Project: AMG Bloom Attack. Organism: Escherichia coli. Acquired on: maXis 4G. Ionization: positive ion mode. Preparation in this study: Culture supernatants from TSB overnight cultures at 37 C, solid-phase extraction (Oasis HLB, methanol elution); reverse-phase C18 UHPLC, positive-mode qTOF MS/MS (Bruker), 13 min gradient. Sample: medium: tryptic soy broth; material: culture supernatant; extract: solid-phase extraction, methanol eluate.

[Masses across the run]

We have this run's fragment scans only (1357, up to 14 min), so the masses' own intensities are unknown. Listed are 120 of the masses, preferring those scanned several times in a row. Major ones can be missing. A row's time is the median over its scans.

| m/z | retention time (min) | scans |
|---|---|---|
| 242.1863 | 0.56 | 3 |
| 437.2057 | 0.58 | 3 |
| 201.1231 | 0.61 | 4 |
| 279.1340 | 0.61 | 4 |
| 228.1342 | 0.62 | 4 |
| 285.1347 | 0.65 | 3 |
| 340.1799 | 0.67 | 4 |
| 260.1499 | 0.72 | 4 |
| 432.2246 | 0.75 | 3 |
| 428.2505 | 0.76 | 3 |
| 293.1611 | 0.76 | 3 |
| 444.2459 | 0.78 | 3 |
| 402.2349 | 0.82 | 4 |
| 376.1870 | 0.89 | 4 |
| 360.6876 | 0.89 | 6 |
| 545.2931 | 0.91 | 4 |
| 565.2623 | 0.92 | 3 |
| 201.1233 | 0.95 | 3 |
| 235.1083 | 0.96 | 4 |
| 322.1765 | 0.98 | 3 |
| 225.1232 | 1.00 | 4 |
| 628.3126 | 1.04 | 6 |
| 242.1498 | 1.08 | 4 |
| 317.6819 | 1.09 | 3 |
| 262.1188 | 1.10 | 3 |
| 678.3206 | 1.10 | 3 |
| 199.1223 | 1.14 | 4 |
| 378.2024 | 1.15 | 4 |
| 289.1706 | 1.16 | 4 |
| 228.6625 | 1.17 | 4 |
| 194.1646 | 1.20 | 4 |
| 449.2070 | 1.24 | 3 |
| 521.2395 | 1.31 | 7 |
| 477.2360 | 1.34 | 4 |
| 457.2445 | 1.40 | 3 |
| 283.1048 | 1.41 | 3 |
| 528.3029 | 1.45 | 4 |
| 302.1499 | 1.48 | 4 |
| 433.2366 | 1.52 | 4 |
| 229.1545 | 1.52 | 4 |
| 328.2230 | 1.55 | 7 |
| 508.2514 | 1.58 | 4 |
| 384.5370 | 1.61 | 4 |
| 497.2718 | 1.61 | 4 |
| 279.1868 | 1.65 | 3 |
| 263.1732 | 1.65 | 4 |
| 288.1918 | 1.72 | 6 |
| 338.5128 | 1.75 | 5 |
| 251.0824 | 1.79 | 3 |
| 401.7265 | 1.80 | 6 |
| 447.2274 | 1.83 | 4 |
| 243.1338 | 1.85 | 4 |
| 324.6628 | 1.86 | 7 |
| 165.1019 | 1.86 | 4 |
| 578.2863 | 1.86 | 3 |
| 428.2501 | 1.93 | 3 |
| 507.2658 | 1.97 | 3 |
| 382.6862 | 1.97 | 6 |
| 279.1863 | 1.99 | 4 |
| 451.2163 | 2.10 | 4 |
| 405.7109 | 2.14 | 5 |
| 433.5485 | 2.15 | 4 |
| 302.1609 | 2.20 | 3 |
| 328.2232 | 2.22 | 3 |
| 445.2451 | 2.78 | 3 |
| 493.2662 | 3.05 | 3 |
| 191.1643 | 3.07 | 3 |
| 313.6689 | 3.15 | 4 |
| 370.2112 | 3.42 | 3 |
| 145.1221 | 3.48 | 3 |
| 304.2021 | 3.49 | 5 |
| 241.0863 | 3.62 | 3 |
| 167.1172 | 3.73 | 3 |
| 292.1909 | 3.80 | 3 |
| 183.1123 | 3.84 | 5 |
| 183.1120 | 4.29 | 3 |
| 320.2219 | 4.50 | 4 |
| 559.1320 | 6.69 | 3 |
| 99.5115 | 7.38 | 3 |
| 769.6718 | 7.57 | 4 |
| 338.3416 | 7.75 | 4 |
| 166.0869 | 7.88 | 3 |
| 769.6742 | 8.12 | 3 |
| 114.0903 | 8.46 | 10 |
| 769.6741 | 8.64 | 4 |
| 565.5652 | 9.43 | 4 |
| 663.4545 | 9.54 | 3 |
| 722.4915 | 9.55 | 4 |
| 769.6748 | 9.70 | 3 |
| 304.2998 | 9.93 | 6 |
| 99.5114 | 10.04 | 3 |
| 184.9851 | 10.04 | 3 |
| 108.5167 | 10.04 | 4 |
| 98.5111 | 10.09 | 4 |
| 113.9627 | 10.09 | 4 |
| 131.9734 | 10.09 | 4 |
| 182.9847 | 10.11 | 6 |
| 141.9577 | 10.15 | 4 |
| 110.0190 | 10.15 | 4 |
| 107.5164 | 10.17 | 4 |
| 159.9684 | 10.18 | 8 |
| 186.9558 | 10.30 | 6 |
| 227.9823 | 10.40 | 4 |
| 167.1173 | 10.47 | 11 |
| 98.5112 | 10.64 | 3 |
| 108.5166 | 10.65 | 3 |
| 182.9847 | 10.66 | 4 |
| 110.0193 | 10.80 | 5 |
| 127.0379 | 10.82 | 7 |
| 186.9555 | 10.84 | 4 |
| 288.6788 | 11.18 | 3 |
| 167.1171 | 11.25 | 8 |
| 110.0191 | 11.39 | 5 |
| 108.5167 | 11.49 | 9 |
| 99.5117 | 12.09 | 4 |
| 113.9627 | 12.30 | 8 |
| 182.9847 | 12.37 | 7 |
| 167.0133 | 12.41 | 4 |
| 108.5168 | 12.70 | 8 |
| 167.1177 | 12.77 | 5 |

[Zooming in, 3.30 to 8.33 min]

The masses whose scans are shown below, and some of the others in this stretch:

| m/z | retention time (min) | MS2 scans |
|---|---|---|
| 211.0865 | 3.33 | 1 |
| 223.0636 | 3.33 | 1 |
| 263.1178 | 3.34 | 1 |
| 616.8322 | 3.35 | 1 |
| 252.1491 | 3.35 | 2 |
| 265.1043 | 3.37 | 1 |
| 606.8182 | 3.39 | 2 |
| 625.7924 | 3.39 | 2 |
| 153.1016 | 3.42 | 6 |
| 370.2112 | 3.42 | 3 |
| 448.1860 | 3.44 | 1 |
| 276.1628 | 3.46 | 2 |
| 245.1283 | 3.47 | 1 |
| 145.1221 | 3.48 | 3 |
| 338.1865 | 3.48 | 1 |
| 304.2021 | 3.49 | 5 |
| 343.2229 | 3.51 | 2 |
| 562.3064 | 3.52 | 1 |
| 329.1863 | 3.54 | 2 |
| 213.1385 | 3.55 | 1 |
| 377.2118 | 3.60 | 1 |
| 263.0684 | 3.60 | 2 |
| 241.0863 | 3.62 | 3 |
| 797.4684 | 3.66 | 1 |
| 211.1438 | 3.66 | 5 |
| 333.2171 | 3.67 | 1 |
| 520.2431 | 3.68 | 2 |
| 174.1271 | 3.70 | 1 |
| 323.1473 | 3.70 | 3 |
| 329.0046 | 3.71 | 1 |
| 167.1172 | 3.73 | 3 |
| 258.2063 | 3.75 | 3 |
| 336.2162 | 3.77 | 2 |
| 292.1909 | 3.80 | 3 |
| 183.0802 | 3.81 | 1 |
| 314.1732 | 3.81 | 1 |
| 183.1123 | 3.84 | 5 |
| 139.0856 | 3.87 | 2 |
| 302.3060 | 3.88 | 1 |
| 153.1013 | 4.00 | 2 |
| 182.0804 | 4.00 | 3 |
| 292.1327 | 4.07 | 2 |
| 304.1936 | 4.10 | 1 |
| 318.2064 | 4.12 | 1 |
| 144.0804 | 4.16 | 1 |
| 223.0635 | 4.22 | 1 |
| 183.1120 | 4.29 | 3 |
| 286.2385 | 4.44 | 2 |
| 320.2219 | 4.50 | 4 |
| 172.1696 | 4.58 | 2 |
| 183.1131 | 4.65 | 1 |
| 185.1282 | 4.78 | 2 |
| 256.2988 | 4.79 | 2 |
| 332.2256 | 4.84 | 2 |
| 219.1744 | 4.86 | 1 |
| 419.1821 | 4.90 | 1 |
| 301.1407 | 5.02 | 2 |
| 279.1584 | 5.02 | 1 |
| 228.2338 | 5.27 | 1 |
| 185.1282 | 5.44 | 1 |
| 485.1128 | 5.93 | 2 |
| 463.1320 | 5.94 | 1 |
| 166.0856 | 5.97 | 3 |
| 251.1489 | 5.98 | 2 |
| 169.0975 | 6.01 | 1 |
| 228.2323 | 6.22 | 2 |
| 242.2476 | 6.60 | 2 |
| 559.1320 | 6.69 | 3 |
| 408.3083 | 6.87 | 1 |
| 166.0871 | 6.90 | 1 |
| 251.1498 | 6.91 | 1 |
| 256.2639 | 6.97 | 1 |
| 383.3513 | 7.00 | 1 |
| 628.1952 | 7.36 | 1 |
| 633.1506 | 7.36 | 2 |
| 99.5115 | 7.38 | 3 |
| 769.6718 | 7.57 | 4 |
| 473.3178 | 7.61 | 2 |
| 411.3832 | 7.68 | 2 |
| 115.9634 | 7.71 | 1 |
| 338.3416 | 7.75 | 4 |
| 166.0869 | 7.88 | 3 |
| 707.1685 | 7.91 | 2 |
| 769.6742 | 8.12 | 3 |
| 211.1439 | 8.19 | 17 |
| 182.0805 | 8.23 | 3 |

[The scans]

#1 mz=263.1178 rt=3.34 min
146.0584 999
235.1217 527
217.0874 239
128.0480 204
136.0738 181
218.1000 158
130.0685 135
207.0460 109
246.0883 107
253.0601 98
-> Mass differences fit NH3 to 246.0883, CO to 235.1217. Ion C17H15N2O+, likely [M+H]+ of C17H14N2O; structure open. Confidence 0.88.

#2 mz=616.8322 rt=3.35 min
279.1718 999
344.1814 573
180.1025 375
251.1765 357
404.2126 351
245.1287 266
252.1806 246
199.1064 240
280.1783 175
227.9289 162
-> Unknown.

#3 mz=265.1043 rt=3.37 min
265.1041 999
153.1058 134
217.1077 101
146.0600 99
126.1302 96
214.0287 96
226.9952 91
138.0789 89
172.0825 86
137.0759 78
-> Unassigned.

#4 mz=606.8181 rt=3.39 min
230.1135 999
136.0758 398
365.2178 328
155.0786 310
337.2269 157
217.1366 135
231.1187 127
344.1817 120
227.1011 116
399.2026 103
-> Unassigned.

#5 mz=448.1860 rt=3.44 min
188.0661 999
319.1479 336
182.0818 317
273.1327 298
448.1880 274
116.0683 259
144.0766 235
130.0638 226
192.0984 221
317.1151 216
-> Ion formula probably C25H26N3O5+. A better scan would help confirm this. Confidence 0.75.

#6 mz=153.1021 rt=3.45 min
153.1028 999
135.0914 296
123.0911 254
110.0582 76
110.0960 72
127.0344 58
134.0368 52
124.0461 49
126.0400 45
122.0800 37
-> Mass differences fit H2O to 135.0914, CH2O to 123.0911, HNCO to 110.0960. Ion C8H13N2O+, likely [M+H]+ of C8H12N2O; structure open. Confidence 0.88.
Candidates for C8H12N2O [M+H]+, with the chance of each: 15% 1,4-dimethyl-7,7a-dihydro-5H-furo[3,4-d]pyrimidine, CC1=C2COCC2N(C)C=N1 | 4% CCc1cncc(CCO)n1 (in silico) | 3% CCc1cnc(CCO)cn1 (in silico) | 78% other

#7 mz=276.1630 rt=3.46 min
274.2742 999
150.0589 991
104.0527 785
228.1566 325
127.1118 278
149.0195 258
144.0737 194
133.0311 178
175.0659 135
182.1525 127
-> Mass differences fit CH4S to 228.1566. Composition C13H26NO3S+; not identified further. Confidence 0.97. Class: Carboxylic acids and derivatives.

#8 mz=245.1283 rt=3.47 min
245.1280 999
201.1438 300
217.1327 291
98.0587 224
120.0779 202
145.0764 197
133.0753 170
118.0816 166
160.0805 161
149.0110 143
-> Mass differences fit CO to 217.1327. Ion C14H17N2O2+, likely [M+H]+ of C14H16N2O2; structure open.

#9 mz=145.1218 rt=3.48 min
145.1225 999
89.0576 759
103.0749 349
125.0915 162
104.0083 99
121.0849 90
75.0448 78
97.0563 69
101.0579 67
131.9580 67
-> Mass differences fit C3H6 to 103.0749, C4H8 to 89.0576. Ion C8H17O2+, likely [M+H]+ of C8H16O2; structure open. Confidence 0.87.
Candidates for C8H16O2 [M+H]+, with the chance of each: 32% octanoate, CCCCCCCC(=O)O | 13% Methyl heptanoate, CCCCCCC(=O)OC | 12% Hexyl acetate, CCCCCCOC(C)=O | 43% other

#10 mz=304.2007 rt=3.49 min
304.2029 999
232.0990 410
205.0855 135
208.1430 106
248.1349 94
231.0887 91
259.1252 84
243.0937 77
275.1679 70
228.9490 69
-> Mass differences fit C4H8 to 248.1349. Ion formula probably C17H26N3O2+. A better scan would help confirm this.

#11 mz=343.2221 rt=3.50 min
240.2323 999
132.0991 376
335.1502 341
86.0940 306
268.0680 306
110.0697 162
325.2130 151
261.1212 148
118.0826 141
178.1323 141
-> Ion formula probably C17H31N2O5+. A better scan would help confirm this.

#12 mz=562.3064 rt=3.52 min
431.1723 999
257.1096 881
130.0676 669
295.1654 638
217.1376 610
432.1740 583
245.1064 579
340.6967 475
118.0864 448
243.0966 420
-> Small ions: 118.0864 C5H12NO2+.

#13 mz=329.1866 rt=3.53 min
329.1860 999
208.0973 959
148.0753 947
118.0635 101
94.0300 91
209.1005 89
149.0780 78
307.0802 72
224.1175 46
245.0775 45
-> Ion formula probably C19H25N2O3+. Confidence 0.67.

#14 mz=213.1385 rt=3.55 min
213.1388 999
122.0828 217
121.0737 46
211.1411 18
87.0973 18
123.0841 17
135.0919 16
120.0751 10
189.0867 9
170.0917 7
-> Ion C14H17N2+, likely [M+H]+ of C14H16N2; structure open. A better scan would help confirm this. Confidence 0.87.

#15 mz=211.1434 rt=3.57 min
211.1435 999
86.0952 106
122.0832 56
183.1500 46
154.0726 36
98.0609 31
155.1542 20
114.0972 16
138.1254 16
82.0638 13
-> Ion formula probably C11H19N2O2+. Confidence 0.73. Class: Carboxylic acids and derivatives.
Candidates for C11H18N2O2 [M+H]+, with the chance of each: 10% Cyclo(proline-leucine), CC(C)CC1NC(=O)C2CCCN2C1=O | 3% CCCCC1NC(=O)C2CCCN2C1=O | 87% other

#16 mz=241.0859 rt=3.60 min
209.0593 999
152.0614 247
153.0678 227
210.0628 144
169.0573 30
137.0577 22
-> Mass differences fit CH4O to 209.0593. [M+H]+ of C15H12O3, probably Methyl 2-benzoylbenzoate, COC(=O)c1ccccc1C(=O)c1ccccc1. Confidence 0.77. Class: Benzene and substituted derivatives.
Candidates for C15H12O3 [M+H]+, with the chance of each: 77% Methyl 2-benzoylbenzoate, COC(=O)c1ccccc1C(=O)c1ccccc1 | 23% other

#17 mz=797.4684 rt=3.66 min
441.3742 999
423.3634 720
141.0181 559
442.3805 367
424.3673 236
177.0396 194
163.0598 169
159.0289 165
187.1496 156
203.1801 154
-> [M+H]+ of C42H68O14; a weak lead is Soyasaponin III, CC1(C)CC(O)C2(C)CCC3(C)C(=CCC4C5(C)CCC(OC6OC(C(=O)O)C(O)C(O)C6OC6OC(CO)C(O)C(O)C6O)C(C)(CO)C5CCC43C)C2C1 or something close to it. Confidence 0.64.

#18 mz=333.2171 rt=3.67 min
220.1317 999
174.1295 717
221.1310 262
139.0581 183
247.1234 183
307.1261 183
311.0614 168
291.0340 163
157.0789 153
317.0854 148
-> Ion formula probably C19H29N2O3+. A better scan would help confirm this. Some main peaks are unassigned, so the spectrum may be mixed.

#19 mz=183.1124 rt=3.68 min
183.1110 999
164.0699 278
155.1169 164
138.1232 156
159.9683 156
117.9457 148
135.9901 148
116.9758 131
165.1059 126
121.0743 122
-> Mass differences fit CO to 155.1169. Ion formula probably C9H15N2O2+. A better scan would help confirm this.

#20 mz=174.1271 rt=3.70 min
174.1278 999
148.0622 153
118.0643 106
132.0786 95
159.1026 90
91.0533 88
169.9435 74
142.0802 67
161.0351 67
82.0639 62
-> Mass differences fit C3H6 to 132.0786, C4H8 to 118.0643. Ion C12H16N+, likely [M+H]+ of C12H15N; structure open.

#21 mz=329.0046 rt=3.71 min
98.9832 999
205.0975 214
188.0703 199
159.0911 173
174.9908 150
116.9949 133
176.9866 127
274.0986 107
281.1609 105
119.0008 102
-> Tentatively sultiame, NS(=O)(=O)c1ccc(N2CCCCS2(=O)=O)cc1 (C10H14N2O4S2, [M+K]+). Confidence 0.57.
Candidates for C10H14N2O4S2 [M+K]+, with the chance of each: 57% sultiame, NS(=O)(=O)c1ccc(N2CCCCS2(=O)=O)cc1 | 43% other

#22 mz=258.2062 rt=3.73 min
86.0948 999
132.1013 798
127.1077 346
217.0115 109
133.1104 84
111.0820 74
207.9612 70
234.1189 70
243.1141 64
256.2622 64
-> Ion C14H28NO3+, likely [M+H]+ of C14H27NO3; structure open. Confidence 0.90. Class: Carboxylic acids and derivatives. A better scan would help confirm this.

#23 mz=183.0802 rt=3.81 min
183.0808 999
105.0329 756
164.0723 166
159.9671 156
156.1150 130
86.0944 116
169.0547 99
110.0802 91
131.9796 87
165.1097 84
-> Mass differences fit C6H6 to 105.0329. Tentatively Benzophenone, O=C(c1ccccc1)c1ccccc1 (C13H10O, [M+H]+).

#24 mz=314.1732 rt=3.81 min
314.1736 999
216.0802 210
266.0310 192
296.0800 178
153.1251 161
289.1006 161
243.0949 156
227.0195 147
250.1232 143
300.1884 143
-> Unknown.

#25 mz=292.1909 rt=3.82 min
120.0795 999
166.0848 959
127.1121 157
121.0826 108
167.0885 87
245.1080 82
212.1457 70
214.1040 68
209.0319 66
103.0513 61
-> Ion C17H26NO3+, likely [M+H]+ of C17H25NO3; structure open. A better scan would help confirm this. Confidence 0.87.
Candidates for C17H25NO3 [M+H]+, with the chance of each: 17% Phe-C8:0, CCCCCCCC(=O)NC(Cc1ccccc1)C(=O)O | 3% CC(C)CCCCC(=O)NC(Cc1ccccc1)C(=O)O (in silico) | 80% other

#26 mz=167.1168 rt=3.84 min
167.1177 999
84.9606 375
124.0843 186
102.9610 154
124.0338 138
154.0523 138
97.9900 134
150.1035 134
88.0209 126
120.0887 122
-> Ion formula probably C9H15N2O+. A better scan would help confirm this. Some main peaks are unassigned, so the spectrum may be mixed.

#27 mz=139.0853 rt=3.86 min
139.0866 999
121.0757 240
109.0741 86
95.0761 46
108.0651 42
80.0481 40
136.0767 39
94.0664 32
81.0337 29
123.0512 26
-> Mass differences fit CH2O to 109.0741. Ion C7H11N2O+, likely [M+H]+ of C7H10N2O; structure open. A better scan would help confirm this. Confidence 0.80.

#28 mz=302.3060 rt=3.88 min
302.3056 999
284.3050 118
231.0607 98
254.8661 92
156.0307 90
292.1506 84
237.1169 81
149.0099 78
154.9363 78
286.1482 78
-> Ion formula probably C18H40NO2+. A better scan would help confirm this.

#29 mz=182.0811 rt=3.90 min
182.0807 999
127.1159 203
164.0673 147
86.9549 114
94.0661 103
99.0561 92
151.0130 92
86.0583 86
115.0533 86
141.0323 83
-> Ion formula probably C9H12NO3+.

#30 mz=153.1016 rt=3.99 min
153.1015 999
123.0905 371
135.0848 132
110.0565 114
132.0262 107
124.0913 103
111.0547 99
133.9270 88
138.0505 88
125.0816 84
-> Mass differences fit CH2O to 123.0905, C3H6 to 111.0547. Ion formula probably C8H13N2O+. A better scan would help confirm this.

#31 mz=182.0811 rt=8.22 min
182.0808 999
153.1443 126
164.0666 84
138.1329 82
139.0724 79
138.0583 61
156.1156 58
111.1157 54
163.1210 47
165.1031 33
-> Ion formula probably C9H12NO3+. A better scan would help confirm this.

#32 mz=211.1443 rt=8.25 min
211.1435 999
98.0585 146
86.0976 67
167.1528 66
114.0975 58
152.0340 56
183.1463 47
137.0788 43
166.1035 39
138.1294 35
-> Mass differences fit CO2 to 167.1528. Ion C11H19N2O2+, likely [M+H]+ of C11H18N2O2; structure open.

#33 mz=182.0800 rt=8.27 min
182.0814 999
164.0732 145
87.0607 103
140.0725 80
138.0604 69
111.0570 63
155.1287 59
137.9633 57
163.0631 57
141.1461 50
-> Ion formula probably C9H12NO3+. A better scan would help confirm this.

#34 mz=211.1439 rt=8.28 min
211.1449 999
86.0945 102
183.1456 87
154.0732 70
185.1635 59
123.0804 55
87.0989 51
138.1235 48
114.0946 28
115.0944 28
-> [M+H]+ of C11H18N2O2; a weak lead is Cyclo(proline-leucine), CC(C)CC1NC(=O)C2CCCN2C1=O or something close to it.

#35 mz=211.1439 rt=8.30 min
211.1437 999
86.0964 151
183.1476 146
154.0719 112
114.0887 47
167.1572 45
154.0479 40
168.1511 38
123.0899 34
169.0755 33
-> Mass differences fit CO to 183.1476. Ion C11H19N2O2+, likely [M+H]+ of C11H18N2O2; structure open. Confidence 0.80. Class: Carboxylic acids and derivatives.
Candidates for C11H18N2O2 [M+H]+, with the chance of each: 22% Cyclo(proline-leucine), CC(C)CC1NC(=O)C2CCCN2C1=O | 7% CCCCC1NC(=O)C2CCCN2C1=O | 71% other

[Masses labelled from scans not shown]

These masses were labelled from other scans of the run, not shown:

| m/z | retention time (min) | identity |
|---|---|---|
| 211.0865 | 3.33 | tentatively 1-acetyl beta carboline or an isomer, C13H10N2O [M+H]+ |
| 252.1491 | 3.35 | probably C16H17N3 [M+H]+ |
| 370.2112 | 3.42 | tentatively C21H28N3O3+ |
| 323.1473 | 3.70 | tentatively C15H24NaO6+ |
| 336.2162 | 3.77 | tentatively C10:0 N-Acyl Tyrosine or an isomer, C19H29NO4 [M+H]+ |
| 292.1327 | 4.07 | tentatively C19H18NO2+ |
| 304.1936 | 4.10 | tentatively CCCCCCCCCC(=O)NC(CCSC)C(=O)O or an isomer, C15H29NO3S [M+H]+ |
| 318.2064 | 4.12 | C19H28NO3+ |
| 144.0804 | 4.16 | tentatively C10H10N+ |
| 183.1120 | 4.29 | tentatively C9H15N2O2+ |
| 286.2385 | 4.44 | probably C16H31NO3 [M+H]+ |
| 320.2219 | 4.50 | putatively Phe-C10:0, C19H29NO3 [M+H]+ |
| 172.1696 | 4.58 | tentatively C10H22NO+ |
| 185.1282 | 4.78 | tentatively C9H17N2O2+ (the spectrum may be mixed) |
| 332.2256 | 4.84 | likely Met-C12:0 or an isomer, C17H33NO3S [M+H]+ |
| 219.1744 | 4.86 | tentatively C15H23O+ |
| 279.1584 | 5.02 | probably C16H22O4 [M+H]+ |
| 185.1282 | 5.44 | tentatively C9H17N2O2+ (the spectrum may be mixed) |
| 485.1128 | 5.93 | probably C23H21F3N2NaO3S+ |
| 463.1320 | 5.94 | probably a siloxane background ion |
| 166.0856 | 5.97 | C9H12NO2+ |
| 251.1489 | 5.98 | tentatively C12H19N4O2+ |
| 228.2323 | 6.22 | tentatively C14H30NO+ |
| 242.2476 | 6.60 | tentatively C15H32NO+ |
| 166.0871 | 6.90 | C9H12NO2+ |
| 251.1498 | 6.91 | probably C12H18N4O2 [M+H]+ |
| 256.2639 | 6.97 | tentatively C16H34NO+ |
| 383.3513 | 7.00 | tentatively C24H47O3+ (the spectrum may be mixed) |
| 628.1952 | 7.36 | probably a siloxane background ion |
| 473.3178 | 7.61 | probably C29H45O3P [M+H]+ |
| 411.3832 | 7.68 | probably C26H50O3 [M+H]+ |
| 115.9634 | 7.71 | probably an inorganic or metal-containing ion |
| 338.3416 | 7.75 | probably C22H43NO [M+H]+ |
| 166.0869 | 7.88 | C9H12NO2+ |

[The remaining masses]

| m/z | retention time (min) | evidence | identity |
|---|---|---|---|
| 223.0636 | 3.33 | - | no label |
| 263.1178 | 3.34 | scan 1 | probably C17H14N2O [M+H]+ |
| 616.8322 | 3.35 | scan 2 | no label |
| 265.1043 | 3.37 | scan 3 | no label |
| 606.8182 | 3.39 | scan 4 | no label |
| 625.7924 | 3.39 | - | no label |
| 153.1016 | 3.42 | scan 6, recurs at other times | probably C8H12N2O [M+H]+ (perhaps background, or a peak's tail) |
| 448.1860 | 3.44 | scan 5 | tentatively C25H26N3O5+ |
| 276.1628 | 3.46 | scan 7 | C13H26NO3S+ |
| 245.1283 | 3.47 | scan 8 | probably C14H16N2O2 [M+H]+ |
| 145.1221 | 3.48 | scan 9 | probably C8H16O2 [M+H]+ |
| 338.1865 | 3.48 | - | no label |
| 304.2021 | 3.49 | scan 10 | tentatively C17H26N3O2+ |
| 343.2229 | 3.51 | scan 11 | tentatively C17H31N2O5+ |
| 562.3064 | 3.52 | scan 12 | no label |
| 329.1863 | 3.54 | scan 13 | tentatively C19H25N2O3+ |
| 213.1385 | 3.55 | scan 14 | probably C14H16N2 [M+H]+ |
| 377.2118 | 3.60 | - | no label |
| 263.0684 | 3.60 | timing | probably [M+Na]+ of the molecule that gives 241.0863 (likely Methyl 2-benzoylbenzoate), usually a lab contaminant |
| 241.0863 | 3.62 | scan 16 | likely Methyl 2-benzoylbenzoate, C15H12O3 [M+H]+, usually a lab contaminant |
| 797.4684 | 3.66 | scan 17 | tentatively Soyasaponin III or an isomer, C42H68O14 [M+H]+ |
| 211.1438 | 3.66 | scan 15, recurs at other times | tentatively C11H19N2O2+ (perhaps background, or a peak's tail) |
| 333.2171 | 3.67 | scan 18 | tentatively C19H29N2O3+ (the spectrum may be mixed) |
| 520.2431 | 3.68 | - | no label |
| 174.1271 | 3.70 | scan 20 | probably C12H15N [M+H]+ |
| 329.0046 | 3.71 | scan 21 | tentatively sultiame, C10H14N2O4S2 [M+K]+ |
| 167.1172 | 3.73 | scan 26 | tentatively C9H15N2O+ (the spectrum may be mixed) |
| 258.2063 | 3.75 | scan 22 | probably C14H27NO3 [M+H]+ |
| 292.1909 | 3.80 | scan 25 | probably C17H25NO3 [M+H]+ |
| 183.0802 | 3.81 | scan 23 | tentatively Benzophenone, C13H10O [M+H]+, usually a lab contaminant |
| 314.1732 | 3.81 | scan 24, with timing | probably [M+Na]+ of the molecule that gives 292.1909 (C17H25NO3) |
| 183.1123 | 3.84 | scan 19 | tentatively C9H15N2O2+ |
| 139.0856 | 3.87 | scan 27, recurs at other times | probably C7H10N2O [M+H]+ (perhaps background, or a peak's tail) |
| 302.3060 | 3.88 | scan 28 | tentatively C18H40NO2+ |
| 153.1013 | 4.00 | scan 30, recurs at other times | tentatively C8H13N2O+ (perhaps background, or a peak's tail) |
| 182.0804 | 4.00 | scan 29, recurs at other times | tentatively C9H12NO3+ (perhaps background, or a peak's tail) |
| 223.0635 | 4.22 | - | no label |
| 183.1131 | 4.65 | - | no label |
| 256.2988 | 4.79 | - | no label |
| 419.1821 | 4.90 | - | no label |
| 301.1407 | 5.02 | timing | probably [M+Na]+ of the molecule that gives 279.1584 (C16H22O4) |
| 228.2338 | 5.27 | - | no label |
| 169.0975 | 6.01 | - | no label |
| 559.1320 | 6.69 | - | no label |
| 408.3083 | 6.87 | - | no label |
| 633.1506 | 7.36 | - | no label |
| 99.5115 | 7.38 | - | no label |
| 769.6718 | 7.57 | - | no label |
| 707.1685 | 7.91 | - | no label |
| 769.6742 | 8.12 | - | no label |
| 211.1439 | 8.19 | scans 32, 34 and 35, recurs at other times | tentatively Cyclo(proline-leucine) or an isomer, C11H18N2O2 [M+H]+ (perhaps background, or a peak's tail) |
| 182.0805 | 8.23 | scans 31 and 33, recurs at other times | tentatively C9H12NO3+ (perhaps background, or a peak's tail) |

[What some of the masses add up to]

- At 3.62 min, 2 masses probably come from one molecule, likely Methyl 2-benzoylbenzoate (C15H12O3), usually a lab contaminant: 241.0863 [M+H]+ and 263.0684 [M+Na]+.
- At 3.80 min, 2 masses probably come from one molecule, C17H25NO3: 292.1909 [M+H]+ and 314.1732 [M+Na]+.
- At 5.02 min, 2 masses probably come from one molecule, C16H22O4: 279.1584 [M+H]+ and 301.1407 [M+Na]+.